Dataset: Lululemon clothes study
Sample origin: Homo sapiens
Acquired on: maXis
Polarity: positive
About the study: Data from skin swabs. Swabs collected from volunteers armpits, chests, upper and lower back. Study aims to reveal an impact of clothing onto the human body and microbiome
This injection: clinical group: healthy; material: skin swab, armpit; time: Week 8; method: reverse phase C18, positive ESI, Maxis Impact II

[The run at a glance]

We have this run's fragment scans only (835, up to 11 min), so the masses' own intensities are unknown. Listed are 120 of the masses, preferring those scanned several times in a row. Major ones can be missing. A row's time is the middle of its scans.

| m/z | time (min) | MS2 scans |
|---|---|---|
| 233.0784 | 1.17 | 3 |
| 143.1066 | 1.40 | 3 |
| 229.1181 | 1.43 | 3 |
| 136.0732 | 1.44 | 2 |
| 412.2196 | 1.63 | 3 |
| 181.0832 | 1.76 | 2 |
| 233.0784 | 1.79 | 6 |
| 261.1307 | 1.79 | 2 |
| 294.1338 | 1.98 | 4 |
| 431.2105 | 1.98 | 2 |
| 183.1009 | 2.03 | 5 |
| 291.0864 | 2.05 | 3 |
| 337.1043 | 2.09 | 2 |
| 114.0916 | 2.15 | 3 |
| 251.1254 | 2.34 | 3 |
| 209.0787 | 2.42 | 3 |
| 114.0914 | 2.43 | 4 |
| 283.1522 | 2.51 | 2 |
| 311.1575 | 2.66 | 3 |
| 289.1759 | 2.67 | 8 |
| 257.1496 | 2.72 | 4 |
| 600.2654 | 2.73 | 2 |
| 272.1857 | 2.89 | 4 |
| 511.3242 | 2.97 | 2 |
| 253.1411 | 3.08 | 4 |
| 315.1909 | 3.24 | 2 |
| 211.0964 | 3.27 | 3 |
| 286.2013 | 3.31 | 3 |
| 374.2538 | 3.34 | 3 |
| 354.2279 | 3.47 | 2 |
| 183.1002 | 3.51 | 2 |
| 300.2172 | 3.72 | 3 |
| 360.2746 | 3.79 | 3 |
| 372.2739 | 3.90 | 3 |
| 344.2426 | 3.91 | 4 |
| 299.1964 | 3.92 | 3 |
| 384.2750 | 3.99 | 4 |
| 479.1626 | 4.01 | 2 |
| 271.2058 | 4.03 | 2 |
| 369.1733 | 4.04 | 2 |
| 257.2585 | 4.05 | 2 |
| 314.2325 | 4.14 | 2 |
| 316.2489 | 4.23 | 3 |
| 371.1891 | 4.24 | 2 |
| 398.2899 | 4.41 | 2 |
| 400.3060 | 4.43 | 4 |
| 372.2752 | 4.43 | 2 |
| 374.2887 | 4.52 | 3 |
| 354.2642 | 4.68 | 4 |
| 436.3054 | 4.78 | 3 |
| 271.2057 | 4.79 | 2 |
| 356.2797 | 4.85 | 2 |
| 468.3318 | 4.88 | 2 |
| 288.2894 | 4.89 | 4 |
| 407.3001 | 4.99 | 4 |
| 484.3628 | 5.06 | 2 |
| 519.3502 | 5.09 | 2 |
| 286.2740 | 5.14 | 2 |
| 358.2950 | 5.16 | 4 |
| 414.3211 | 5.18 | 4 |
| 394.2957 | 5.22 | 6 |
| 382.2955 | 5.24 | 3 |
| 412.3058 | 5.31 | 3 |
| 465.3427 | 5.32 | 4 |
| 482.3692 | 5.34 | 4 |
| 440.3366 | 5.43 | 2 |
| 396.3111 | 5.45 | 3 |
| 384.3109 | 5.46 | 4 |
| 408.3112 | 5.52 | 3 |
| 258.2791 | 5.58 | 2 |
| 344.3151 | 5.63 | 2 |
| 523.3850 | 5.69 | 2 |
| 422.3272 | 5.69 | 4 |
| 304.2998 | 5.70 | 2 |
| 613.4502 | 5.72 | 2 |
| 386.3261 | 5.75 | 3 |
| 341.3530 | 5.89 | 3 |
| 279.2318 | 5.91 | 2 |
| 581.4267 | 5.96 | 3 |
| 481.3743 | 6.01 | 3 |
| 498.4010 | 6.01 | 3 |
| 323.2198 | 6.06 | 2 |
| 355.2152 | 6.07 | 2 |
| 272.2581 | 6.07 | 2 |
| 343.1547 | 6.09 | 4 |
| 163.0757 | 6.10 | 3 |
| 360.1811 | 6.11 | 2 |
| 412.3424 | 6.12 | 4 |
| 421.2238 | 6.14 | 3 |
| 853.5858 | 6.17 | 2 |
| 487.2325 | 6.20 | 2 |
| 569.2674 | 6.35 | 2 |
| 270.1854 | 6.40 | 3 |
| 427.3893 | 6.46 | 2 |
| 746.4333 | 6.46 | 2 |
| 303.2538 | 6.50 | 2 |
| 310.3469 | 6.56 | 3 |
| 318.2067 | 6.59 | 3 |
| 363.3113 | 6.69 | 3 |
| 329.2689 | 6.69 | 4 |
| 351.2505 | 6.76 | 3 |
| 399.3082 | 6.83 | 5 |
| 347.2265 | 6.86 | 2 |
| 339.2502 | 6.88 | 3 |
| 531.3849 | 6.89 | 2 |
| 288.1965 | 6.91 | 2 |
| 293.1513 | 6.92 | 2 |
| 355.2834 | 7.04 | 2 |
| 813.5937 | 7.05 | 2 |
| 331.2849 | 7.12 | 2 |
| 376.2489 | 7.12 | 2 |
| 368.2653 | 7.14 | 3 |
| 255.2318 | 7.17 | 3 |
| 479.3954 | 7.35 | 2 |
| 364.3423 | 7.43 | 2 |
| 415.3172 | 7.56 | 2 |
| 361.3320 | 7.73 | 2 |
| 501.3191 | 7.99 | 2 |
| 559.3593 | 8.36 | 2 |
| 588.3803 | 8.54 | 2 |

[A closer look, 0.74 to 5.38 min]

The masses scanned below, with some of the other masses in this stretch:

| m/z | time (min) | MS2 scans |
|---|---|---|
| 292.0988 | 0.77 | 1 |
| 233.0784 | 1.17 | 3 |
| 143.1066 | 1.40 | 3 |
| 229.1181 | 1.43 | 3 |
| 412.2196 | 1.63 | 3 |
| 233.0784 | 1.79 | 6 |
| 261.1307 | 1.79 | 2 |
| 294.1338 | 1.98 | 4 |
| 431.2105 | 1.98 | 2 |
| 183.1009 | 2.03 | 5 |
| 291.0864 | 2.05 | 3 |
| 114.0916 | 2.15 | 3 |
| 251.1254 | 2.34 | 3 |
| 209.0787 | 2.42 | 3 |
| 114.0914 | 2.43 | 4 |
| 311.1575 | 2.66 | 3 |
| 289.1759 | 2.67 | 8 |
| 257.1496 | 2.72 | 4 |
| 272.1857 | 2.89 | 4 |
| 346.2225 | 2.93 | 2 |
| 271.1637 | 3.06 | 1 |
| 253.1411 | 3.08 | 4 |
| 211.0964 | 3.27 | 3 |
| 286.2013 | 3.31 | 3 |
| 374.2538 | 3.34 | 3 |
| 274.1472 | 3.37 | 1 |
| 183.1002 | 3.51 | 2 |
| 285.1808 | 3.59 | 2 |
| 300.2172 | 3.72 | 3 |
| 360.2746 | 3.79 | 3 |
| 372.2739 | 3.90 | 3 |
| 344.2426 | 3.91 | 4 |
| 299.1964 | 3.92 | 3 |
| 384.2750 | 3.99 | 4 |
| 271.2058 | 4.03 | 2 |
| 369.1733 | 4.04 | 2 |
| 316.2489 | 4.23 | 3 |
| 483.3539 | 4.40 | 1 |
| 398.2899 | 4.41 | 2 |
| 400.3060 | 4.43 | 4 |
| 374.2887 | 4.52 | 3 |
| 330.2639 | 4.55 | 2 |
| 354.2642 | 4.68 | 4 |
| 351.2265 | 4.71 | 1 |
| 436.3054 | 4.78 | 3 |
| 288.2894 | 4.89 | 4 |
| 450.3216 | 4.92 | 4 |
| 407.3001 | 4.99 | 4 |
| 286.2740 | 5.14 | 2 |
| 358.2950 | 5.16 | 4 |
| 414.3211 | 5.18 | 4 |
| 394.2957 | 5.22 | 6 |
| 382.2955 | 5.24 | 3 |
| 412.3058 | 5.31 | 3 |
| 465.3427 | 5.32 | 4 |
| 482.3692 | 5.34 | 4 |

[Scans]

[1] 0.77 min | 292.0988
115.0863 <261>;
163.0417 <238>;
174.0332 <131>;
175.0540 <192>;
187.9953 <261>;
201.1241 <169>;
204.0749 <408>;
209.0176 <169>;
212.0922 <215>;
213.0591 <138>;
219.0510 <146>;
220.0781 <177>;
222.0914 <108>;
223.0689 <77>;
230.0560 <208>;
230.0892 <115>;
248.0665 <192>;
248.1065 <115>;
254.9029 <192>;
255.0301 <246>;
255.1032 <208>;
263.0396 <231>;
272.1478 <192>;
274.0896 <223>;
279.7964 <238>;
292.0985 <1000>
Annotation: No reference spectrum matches. No formula scored well. Precursor loses H2O to 274.0896. Low-mass fragments fit 115.0863 C5H11N2O+.

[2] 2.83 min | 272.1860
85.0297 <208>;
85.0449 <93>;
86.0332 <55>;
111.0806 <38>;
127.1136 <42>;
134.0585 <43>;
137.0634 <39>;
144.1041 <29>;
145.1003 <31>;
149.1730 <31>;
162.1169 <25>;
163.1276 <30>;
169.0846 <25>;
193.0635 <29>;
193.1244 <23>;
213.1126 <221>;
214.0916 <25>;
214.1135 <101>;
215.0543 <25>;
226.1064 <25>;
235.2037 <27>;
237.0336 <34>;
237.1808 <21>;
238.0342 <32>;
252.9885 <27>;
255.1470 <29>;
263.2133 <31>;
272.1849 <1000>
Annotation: acylcarnitine; CAR 7:1; C14H25NO4; [M+H]+.
Peak formulas, by exact mass: 85.0297: C4H5O2+ loss of C10H21NO2; 111.0806: C7H11O+ loss of C7H15NO3; 127.1136: C8H15O+ loss of C6H11NO3; 134.0585: C8H8NO+; 145.1003: C11H13+; 169.0846: C9H13O3+ loss of C5H13NO; 193.1244: C12H17O2+; 213.1126: C11H17O4+ loss of C3H9N; 272.1849: precursor

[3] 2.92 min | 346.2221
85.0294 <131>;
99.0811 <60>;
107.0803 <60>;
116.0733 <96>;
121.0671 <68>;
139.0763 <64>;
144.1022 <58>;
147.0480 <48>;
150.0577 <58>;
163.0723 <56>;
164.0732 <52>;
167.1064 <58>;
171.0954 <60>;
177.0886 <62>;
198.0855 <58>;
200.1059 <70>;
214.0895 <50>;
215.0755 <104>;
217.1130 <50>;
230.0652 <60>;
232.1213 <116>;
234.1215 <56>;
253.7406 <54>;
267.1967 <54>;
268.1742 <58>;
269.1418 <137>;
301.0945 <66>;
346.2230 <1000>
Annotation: acylcarnitine; CAR 10:1;O2; C17H31NO6; [M+H]+.
Peak formulas, by exact mass: 85.0294: C4H5O2+; 99.0811: C6H11O+; 139.0763: C8H11O2+; 144.1022: C7H14NO2+; 167.1064: C10H15O2+ loss of C7H17NO4; 267.1967: C16H27O3+ loss of CH5NO3; 268.1742: C11H26NO6+ loss of C6H6; 346.2230: precursor

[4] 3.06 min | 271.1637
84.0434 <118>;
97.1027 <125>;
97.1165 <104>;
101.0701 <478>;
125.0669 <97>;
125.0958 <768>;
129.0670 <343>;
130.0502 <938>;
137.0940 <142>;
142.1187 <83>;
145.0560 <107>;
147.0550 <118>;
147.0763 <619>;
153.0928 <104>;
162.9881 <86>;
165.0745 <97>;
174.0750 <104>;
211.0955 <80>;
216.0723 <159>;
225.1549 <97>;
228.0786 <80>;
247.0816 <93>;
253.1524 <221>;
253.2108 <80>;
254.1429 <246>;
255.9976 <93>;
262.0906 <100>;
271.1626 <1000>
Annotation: Composition C13H23N2O4+; not identified further. (p = 0.97). Likely class: Carboxylic acids and derivatives.
Peak formulas, by exact mass: 84.0434: C4H6NO+ loss of C9H17NO3; 97.1027: C7H13+ loss of C6H10N2O4; 101.0701: C4H9N2O+ loss of C9H14O3; 125.0958: C8H13O+ loss of C5H10N2O3; 129.0670: C5H9N2O2+ loss of C8H14O2; 130.0502: C5H8NO3+ loss of C8H15NO; 137.0940: C4H13N2O3+ loss of C9H10O; 147.0550: C8H7N2O+; 147.0763: C5H11N2O3+ loss of C8H12O; 153.0928: C9H13O2+ loss of C4H10N2O2; 174.0750: C7H12NO4+ loss of C6H11N; 211.0955: C11H15O4+ loss of C2H8N2; 253.1524: C13H21N2O3+ loss of H2O; 271.1626: precursor

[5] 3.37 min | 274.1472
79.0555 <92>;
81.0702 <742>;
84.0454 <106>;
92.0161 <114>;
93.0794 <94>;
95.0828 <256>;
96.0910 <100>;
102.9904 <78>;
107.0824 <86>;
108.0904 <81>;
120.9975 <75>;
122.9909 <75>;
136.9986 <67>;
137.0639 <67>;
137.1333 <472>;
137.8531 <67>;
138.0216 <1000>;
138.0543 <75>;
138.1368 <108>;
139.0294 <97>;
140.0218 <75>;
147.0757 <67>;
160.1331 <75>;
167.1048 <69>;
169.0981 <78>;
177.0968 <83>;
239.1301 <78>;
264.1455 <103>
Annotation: Likely formula C13H23NO3S ([M+H]+, ion C13H24NO3S+). (p = 0.90).
Peak formulas, by exact mass: 79.0555: C6H7+ loss of C7H17NO3S; 81.0702: C6H9+ loss of C7H15NO3S; 84.0454: C4H6NO+ loss of C9H18O2S; 92.0161: C2H6NOS+ loss of C11H18O2; 137.0639: C5H13O2S+ loss of C8H11NO; 137.1333: C10H17+ loss of C3H7NO3S; 138.0216: C3H8NO3S+ loss of C10H16; 138.0543: C7H8NO2+; 160.1331: C8H18NO2+ loss of C5H6OS; 167.1048: C10H15O2+ loss of C3H9NOS
Candidates for C13H23NO3S [M+H]+, with the chance of each: CC1(C)C2CCC1(C)C(NC(=O)CS(C)(=O)=O)C2 (in silico), p=14%; other, p=86%

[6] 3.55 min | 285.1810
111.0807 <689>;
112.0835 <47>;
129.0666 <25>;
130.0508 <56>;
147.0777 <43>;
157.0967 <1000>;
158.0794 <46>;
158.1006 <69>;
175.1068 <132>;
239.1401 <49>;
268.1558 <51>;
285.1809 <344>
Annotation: Likely formula C14H24N2O4 ([M+H]+, ion C14H25N2O4+). (p = 0.92). Likely class: Carboxylic acids and derivatives.
Peak formulas, by exact mass: 111.0807: C7H11O+ loss of C7H14N2O3; 130.0508: C5H8NO3+ loss of C9H17NO; 147.0777: C5H11N2O3+ loss of C9H14O; 157.0967: C7H13N2O2+ loss of C7H12O2; 158.0794: C7H12NO3+ loss of C7H13NO; 175.1068: C7H15N2O3+ loss of C7H10O; 239.1401: C12H19N2O3+ loss of C2H6O; 268.1558: C14H22NO4+ loss of NH3; 285.1809: precursor

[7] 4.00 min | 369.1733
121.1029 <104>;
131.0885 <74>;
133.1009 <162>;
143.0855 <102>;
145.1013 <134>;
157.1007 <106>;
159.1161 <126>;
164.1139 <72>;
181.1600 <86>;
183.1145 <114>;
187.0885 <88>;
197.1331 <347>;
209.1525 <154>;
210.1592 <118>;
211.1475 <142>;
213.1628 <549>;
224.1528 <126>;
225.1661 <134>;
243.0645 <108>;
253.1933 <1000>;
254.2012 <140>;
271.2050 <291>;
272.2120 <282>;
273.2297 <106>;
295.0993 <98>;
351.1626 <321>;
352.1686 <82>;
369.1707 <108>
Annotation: [M+H]+ of C19H28O5S. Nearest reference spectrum dehydroepiandrosterone sulfate, C12CCC3(C)C(=O)CCC3C1CC=C1CC(OS(=O)(=O)O)CCC12C; the fit is partial, so an isomer is as likely.
Peak formulas, by exact mass: 121.1029: C9H13+; 131.0885: C7H15S+; 133.1009: C10H13+; 143.0855: C11H11+; 145.1013: C11H13+; 157.1007: C12H13+; 159.1161: C12H15+; 197.1331: C15H17+; 211.1475: C16H19+; 213.1628: C16H21+ loss of C3H8O5S; 271.2050: C19H27O+ loss of H2O4S; 295.0993: C15H19O4S+ loss of C4H10O; 351.1626: C19H27O4S+ loss of H2O; 369.1707: precursor

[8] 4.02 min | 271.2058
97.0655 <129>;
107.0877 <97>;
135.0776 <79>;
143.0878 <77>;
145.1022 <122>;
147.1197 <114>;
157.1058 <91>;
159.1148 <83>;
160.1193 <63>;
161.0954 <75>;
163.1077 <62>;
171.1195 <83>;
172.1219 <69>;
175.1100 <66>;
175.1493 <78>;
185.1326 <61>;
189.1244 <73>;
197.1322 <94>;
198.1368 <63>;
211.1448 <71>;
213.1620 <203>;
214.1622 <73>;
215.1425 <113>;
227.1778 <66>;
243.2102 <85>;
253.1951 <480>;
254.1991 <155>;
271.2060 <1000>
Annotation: Composition C19H27O+; not identified further. May be an in-source fragment. (p = 0.96).
Peak formulas, by exact mass: 97.0655: C6H9O+ loss of C13H18; 145.1022: C11H13+ loss of C8H14O; 161.0954: C11H13O+ loss of C8H14; 175.1100: C12H15O+ loss of C7H12; 175.1493: C13H19+ loss of C6H8O; 185.1326: C14H17+ loss of C5H10O; 197.1322: C15H17+ loss of C4H10O; 213.1620: C16H21+ loss of C3H6O; 215.1425: C15H19O+ loss of C4H8; 227.1778: C17H23+ loss of C2H4O; 243.2102: C18H27+ loss of CO; 253.1951: C19H25+ loss of H2O; 271.2060: precursor

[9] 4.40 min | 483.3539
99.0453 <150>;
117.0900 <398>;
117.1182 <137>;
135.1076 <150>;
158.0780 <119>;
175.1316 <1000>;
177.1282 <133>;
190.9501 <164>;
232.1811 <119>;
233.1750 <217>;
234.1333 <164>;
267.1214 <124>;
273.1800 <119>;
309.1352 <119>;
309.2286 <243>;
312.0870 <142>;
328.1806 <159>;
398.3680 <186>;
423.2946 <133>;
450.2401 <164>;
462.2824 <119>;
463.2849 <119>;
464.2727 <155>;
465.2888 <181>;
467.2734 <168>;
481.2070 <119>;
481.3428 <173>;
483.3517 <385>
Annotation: Tentatively PPG (8), CC(O)COC(C)COC(C)COC(C)COC(C)COC(C)COC(C)COC(C)CO (C24H50O9, [M+H]+). Some main peaks are unassigned, so the spectrum may be mixed.

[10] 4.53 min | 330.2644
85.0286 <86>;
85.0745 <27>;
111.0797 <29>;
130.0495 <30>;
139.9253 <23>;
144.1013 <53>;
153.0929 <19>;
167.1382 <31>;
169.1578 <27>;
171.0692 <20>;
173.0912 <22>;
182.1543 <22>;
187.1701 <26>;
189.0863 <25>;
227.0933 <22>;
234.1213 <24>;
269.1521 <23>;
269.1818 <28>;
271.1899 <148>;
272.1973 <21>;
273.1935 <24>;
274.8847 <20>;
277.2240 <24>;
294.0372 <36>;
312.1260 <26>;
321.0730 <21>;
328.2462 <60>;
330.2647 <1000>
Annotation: acylcarnitine; CAR 11:0; C18H35NO4; [M+H]+.
Peak formulas, by exact mass: 85.0286: C4H5O2+; 111.0797: C7H11O+; 130.0495: C5H8NO3+; 144.1013: C7H14NO2+ loss of C11H22O2; 153.0929: C9H13O2+; 169.1578: C11H21O+ loss of C7H15NO3; 182.1543: C11H20NO+ loss of C7H16O3; 187.1701: C11H23O2+ loss of C7H13NO2; 271.1899: C15H27O4+ loss of C3H9N; 330.2647: precursor

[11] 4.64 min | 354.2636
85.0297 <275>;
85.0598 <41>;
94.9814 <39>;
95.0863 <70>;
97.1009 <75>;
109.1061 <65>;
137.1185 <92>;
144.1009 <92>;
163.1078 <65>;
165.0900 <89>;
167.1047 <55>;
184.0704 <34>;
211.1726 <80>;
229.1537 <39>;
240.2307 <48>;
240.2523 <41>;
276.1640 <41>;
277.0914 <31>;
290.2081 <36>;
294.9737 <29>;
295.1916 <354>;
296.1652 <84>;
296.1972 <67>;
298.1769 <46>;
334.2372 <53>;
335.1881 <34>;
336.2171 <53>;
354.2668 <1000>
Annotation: acylcarnitine; CAR 13:2; C20H35NO4; [M+H]+. Double-bond position and branching are not determined.
Peak formulas, by exact mass: 85.0297: C4H5O2+; 95.0863: C7H11+; 97.1009: C7H13+; 144.1009: C7H14NO2+; 165.0900: C10H13O2+ loss of C10H23NO2; 240.2307: C15H30NO+ loss of C5H6O3; 295.1916: C17H27O4+ loss of C3H9N; 354.2668: precursor

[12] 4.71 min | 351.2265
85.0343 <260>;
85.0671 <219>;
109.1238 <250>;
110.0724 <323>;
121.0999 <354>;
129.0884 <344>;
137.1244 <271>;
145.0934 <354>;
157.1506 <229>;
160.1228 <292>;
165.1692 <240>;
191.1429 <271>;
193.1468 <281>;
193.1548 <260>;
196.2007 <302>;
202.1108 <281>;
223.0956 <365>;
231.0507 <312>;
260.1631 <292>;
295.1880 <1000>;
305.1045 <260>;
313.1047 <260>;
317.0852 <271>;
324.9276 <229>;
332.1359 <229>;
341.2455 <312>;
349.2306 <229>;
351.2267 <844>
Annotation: Best ion formula, uncertain: C17H32N2NaO4+. This ion alone may not settle the call.

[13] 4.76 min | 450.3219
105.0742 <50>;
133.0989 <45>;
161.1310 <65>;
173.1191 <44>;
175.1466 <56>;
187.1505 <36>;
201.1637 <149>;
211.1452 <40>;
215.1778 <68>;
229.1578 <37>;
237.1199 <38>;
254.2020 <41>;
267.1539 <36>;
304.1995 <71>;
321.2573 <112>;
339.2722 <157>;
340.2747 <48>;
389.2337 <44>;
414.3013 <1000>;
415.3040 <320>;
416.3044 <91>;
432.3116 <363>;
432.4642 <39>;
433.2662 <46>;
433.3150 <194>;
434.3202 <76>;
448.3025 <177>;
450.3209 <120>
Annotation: Formula C26H43NO5, ion [M+H]+. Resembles Glycoursodeoxycholic acid (C1CC2(C)C(CC1O)CC(O)C1C2CCC2(C)C(C(C)CCC(=O)NCC(=O)O)CCC12) but not peak for peak; possibly an isomer.
Peak formulas, by exact mass: 161.1310: C12H17+; 175.1466: C13H19+; 201.1637: C15H21+; 215.1778: C16H23+; 229.1578: C16H21O+; 321.2573: C24H33+; 339.2722: C24H35O+; 414.3013: C26H40NO3+ loss of 2 H2O; 432.3116: C26H42NO4+ loss of H2O; 450.3209: precursor

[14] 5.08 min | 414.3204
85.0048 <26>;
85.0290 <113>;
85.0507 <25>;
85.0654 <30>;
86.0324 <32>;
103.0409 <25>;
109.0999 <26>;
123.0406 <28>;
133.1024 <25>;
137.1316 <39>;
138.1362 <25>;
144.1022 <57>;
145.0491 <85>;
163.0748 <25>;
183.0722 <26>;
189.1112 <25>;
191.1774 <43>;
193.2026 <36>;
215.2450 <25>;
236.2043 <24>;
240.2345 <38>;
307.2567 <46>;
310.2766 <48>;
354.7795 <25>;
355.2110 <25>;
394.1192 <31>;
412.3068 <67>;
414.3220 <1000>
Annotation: acylcarnitine; CAR 16:1;O; C23H43NO5; [M+H]+.
Peak formulas, by exact mass: 85.0290: C4H5O2+; 85.0654: C5H9O+; 109.0999: C8H13+; 133.1024: C10H13+; 137.1316: C10H17+; 144.1022: C7H14NO2+; 145.0491: C6H9O4+; 163.0748: C10H11O2+; 189.1112: C9H17O4+; 191.1774: C14H23+; 240.2345: C15H30NO+ loss of C8H14O4; 310.2766: C19H36NO2+ loss of C4H8O3; 414.3220: precursor

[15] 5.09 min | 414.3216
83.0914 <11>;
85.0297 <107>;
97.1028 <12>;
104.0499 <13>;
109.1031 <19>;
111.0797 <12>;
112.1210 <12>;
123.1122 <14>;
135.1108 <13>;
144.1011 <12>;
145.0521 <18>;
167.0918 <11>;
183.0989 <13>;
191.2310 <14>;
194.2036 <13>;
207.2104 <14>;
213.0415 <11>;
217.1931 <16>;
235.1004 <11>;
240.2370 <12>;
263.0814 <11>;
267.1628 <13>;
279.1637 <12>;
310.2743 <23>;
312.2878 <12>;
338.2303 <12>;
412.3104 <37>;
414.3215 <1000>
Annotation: Level 3: CAR 16:1;O | C23H43NO5 | [M+H]+.
Peak formulas, by exact mass: 85.0297: C4H5O2+; 97.1028: C7H13+; 104.0499: C7H6N+; 109.1031: C8H13+; 111.0797: C7H11O+; 144.1011: C7H14NO2+; 167.0918: C6H15O5+; 207.2104: C15H27+; 217.1931: C16H25+; 310.2743: C19H36NO2+ loss of C4H8O3; 312.2878: C19H38NO2+ loss of C4H6O3; 414.3215: precursor

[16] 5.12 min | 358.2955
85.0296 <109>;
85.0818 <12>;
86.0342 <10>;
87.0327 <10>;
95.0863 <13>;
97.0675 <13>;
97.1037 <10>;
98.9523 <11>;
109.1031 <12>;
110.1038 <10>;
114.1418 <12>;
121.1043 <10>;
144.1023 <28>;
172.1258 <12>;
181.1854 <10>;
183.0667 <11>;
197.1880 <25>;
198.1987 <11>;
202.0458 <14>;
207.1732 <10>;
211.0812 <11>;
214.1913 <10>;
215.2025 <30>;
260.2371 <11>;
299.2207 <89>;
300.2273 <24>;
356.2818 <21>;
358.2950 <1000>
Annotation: CAR 13:0, C20H39NO4, [M+H]+; acylcarnitine by its class-specific fragments.
Peak formulas, by exact mass: 85.0296: C4H5O2+; 95.0863: C7H11+; 109.1031: C8H13+; 144.1023: C7H14NO2+; 197.1880: C13H25O+ loss of C7H15NO3; 215.2025: C13H27O2+ loss of C7H13NO2; 260.2371: C18H30N+; 299.2207: C17H31O4+ loss of C3H9N; 358.2950: precursor

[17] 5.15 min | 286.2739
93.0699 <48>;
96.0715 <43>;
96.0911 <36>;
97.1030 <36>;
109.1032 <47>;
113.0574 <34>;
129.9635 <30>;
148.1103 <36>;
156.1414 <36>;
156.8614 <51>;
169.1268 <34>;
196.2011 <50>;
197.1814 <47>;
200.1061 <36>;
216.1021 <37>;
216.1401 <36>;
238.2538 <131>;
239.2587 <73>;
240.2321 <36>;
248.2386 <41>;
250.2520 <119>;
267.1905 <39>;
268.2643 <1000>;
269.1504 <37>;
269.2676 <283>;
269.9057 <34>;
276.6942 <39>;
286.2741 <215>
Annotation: Likely formula C17H35NO2 ([M+H]+, ion C17H36NO2+). (p = 0.93).
Peak formulas, by exact mass: 93.0699: C7H9+; 238.2538: C16H32N+ loss of CH4O2; 250.2520: C17H32N+ loss of 2 H2O; 268.2643: C17H34NO+ loss of H2O; 286.2741: precursor

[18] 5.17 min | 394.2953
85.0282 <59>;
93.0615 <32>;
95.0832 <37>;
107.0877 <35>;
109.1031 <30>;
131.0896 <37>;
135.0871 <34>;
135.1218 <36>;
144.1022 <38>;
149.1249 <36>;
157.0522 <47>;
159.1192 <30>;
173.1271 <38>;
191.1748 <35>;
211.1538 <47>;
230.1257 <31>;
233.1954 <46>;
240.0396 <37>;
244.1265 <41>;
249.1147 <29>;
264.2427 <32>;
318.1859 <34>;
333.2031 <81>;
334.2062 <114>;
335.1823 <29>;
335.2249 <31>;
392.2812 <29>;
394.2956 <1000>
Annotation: CAR 16:3, C23H39NO4, [M+H]+; acylcarnitine by its class-specific fragments.
Peak formulas, by exact mass: 85.0282: C4H5O2+; 109.1031: C8H13+; 144.1022: C7H14NO2+; 335.2249: C20H31O4+ loss of C3H9N; 394.2956: precursor

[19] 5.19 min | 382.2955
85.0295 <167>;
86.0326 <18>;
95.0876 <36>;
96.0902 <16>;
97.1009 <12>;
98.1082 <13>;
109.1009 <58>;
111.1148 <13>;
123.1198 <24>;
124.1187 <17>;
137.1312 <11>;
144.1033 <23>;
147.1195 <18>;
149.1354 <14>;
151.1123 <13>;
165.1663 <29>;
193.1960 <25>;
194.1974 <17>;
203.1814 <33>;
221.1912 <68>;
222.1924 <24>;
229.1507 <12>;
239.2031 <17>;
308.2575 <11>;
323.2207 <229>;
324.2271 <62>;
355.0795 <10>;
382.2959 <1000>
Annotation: Lipid: CAR 15:2 (C22H39NO4, [M+H]+).
Peak formulas, by exact mass: 85.0295: C4H5O2+; 97.1009: C7H13+; 109.1009: C8H13+; 137.1312: C10H17+; 144.1033: C7H14NO2+; 151.1123: C10H15O+; 193.1960: C14H25+ loss of C8H15NO4; 203.1814: C15H23+ loss of C7H17NO4; 221.1912: C15H25O+ loss of C7H15NO3; 239.2031: C15H27O2+ loss of C7H13NO2; 308.2575: C19H34NO2+ loss of C3H6O2; 323.2207: C19H31O4+ loss of C3H9N; 382.2959: precursor

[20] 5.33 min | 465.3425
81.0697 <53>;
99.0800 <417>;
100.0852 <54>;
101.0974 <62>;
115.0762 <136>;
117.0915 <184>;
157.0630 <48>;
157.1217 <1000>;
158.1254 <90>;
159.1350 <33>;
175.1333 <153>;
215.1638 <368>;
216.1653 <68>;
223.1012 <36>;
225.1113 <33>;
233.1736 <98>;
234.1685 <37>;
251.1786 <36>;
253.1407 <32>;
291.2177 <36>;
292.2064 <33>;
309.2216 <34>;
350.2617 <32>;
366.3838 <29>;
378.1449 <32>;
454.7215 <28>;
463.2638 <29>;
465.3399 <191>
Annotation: Composition C24H49O8+; not identified further. (p = 0.98).
Peak formulas, by exact mass: 81.0697: C6H9+; 99.0800: C6H11O+; 101.0974: C6H13O+; 115.0762: C6H11O2+; 117.0915: C6H13O2+; 157.1217: C9H17O2+; 175.1333: C9H19O3+; 215.1638: C12H23O3+; 233.1736: C12H25O4+; 465.3399: precursor

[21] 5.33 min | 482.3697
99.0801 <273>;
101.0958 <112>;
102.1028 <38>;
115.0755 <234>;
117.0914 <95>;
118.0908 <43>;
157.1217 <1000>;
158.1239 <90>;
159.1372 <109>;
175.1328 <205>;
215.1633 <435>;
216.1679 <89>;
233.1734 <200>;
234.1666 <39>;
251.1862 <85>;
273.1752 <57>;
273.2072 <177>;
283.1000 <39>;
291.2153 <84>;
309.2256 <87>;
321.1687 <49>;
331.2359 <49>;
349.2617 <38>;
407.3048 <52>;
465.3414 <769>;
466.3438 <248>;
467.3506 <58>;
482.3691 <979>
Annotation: Likely formula C24H48O8 ([M+NH4]+, ion C24H52NO8+). (p = 0.96).
Peak formulas, by exact mass: 99.0801: C6H11O+; 101.0958: C6H13O+; 115.0755: C6H11O2+; 117.0914: C6H13O2+; 157.1217: C9H17O2+; 159.1372: C9H19O2+; 175.1328: C9H19O3+; 215.1633: C12H23O3+; 233.1734: C12H25O4+; 251.1862: C12H27O5+; 291.2153: C15H31O5+ loss of C9H21NO3; 309.2256: C15H33O6+ loss of C9H19NO2; 465.3414: C24H49O8+ loss of NH3; 482.3691: precursor
Candidates for C24H48O8 [M+NH4]+, with the chance of each: CCC(C)(C)C(=O)OCCCOCCCOCCCOCCCOCCCOCCCO, p=10%; C=CCOCC(C)OCC(C)OCC(C)OCC(C)OCC(C)OCC(C)OCC(C)O (in silico), p=9%; other, p=81%

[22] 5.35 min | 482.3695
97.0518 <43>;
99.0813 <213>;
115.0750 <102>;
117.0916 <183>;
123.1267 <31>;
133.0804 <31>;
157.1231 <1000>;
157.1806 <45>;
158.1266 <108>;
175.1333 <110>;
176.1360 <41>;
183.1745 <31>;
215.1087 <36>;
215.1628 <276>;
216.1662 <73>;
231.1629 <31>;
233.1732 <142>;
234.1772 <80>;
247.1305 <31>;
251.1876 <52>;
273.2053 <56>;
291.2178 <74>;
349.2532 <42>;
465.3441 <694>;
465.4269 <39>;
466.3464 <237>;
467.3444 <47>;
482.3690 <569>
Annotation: Likely formula C24H48O8 ([M+NH4]+, ion C24H52NO8+). (p = 0.96).
Peak formulas, by exact mass: 99.0813: C6H11O+; 115.0750: C6H11O2+; 117.0916: C6H13O2+; 157.1231: C9H17O2+; 175.1333: C9H19O3+; 215.1628: C12H23O3+; 233.1732: C12H25O4+; 291.2178: C15H31O5+ loss of C9H21NO3; 465.3441: C24H49O8+ loss of NH3; 482.3690: precursor
Candidates for C24H48O8 [M+NH4]+, with the chance of each: CCC(C)(C)C(=O)OCCCOCCCOCCCOCCCOCCCOCCCO, p=10%; C=CCOCC(C)OCC(C)OCC(C)OCC(C)OCC(C)OCC(C)OCC(C)O (in silico), p=9%; other, p=81%

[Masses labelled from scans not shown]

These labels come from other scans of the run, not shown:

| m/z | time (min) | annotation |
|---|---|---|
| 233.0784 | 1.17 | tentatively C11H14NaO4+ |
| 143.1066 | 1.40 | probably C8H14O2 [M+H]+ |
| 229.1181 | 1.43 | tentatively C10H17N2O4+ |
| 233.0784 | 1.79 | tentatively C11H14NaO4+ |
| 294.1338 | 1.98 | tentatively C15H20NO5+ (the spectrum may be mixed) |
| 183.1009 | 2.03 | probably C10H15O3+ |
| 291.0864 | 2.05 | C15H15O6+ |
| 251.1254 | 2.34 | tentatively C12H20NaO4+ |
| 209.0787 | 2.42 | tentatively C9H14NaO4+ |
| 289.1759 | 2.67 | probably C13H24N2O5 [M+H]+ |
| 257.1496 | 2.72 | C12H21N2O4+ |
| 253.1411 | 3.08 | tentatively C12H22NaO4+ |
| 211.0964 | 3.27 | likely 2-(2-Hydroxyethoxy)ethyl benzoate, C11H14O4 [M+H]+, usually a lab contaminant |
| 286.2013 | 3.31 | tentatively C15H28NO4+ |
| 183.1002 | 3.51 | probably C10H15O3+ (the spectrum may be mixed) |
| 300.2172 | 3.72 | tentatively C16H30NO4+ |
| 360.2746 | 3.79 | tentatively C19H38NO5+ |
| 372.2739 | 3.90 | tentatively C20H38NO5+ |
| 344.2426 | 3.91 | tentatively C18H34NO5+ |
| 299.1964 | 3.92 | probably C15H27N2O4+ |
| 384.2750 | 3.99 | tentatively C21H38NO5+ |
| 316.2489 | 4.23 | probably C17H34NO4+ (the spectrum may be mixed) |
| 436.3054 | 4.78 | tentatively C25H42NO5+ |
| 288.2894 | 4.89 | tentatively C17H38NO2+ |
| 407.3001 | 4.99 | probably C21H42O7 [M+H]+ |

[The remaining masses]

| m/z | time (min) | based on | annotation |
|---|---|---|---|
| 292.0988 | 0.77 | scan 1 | unlabelled |
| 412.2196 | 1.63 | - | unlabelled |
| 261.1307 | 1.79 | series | probably a PEG-type polymer or detergent, in a series with steps of C2H4O |
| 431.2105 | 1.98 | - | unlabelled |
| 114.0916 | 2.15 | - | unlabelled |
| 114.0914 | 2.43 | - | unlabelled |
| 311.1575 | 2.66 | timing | probably [M+Na]+ of the molecule that gives 289.1759 (C13H24N2O5) |
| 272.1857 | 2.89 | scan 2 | CAR 7:1, C14H25NO4 [M+H]+ |
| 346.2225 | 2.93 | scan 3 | CAR 10:1;O2, C17H31NO6 [M+H]+ |
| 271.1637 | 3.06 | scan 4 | C13H23N2O4+ |
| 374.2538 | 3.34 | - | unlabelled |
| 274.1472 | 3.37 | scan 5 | probably C13H23NO3S [M+H]+ |
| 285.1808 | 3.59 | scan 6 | probably C14H24N2O4 [M+H]+ |
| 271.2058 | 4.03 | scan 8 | C19H27O+ |
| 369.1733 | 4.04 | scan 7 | tentatively dehydroepiandrosterone sulfate or an isomer, C19H28O5S [M+H]+ |
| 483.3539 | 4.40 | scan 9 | tentatively PPG (8), C24H50O9 [M+H]+ (the spectrum may be mixed), usually a lab contaminant |
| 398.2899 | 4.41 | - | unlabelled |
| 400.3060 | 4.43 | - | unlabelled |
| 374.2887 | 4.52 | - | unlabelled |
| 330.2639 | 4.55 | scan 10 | CAR 11:0, C18H35NO4 [M+H]+ |
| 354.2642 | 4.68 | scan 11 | CAR 13:2, C20H35NO4 [M+H]+ |
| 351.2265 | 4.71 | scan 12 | tentatively C17H32N2NaO4+ |
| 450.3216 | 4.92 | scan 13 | tentatively Glycoursodeoxycholic acid or an isomer, C26H43NO5 [M+H]+ |
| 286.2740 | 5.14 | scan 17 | probably C17H35NO2 [M+H]+ |
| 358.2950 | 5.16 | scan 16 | CAR 13:0, C20H39NO4 [M+H]+ |
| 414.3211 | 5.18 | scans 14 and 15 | CAR 16:1;O, C23H43NO5 [M+H]+ |
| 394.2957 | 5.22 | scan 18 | CAR 16:3, C23H39NO4 [M+H]+ |
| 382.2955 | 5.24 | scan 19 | CAR 15:2, C22H39NO4 [M+H]+ |
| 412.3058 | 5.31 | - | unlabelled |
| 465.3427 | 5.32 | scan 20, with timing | probably [M+H]+ of the molecule that gives 482.3692 (C24H48O8) |
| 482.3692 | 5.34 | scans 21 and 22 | probably C24H48O8 [M+NH4]+ |

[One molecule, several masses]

- At 2.67 min, 2 masses probably come from one molecule, C13H24N2O5: 289.1759 [M+H]+ and 311.1575 [M+Na]+.
- At 5.34 min, 2 masses probably come from one molecule, C24H48O8: 482.3692 [M+NH4]+ and 465.3427 [M+H]+.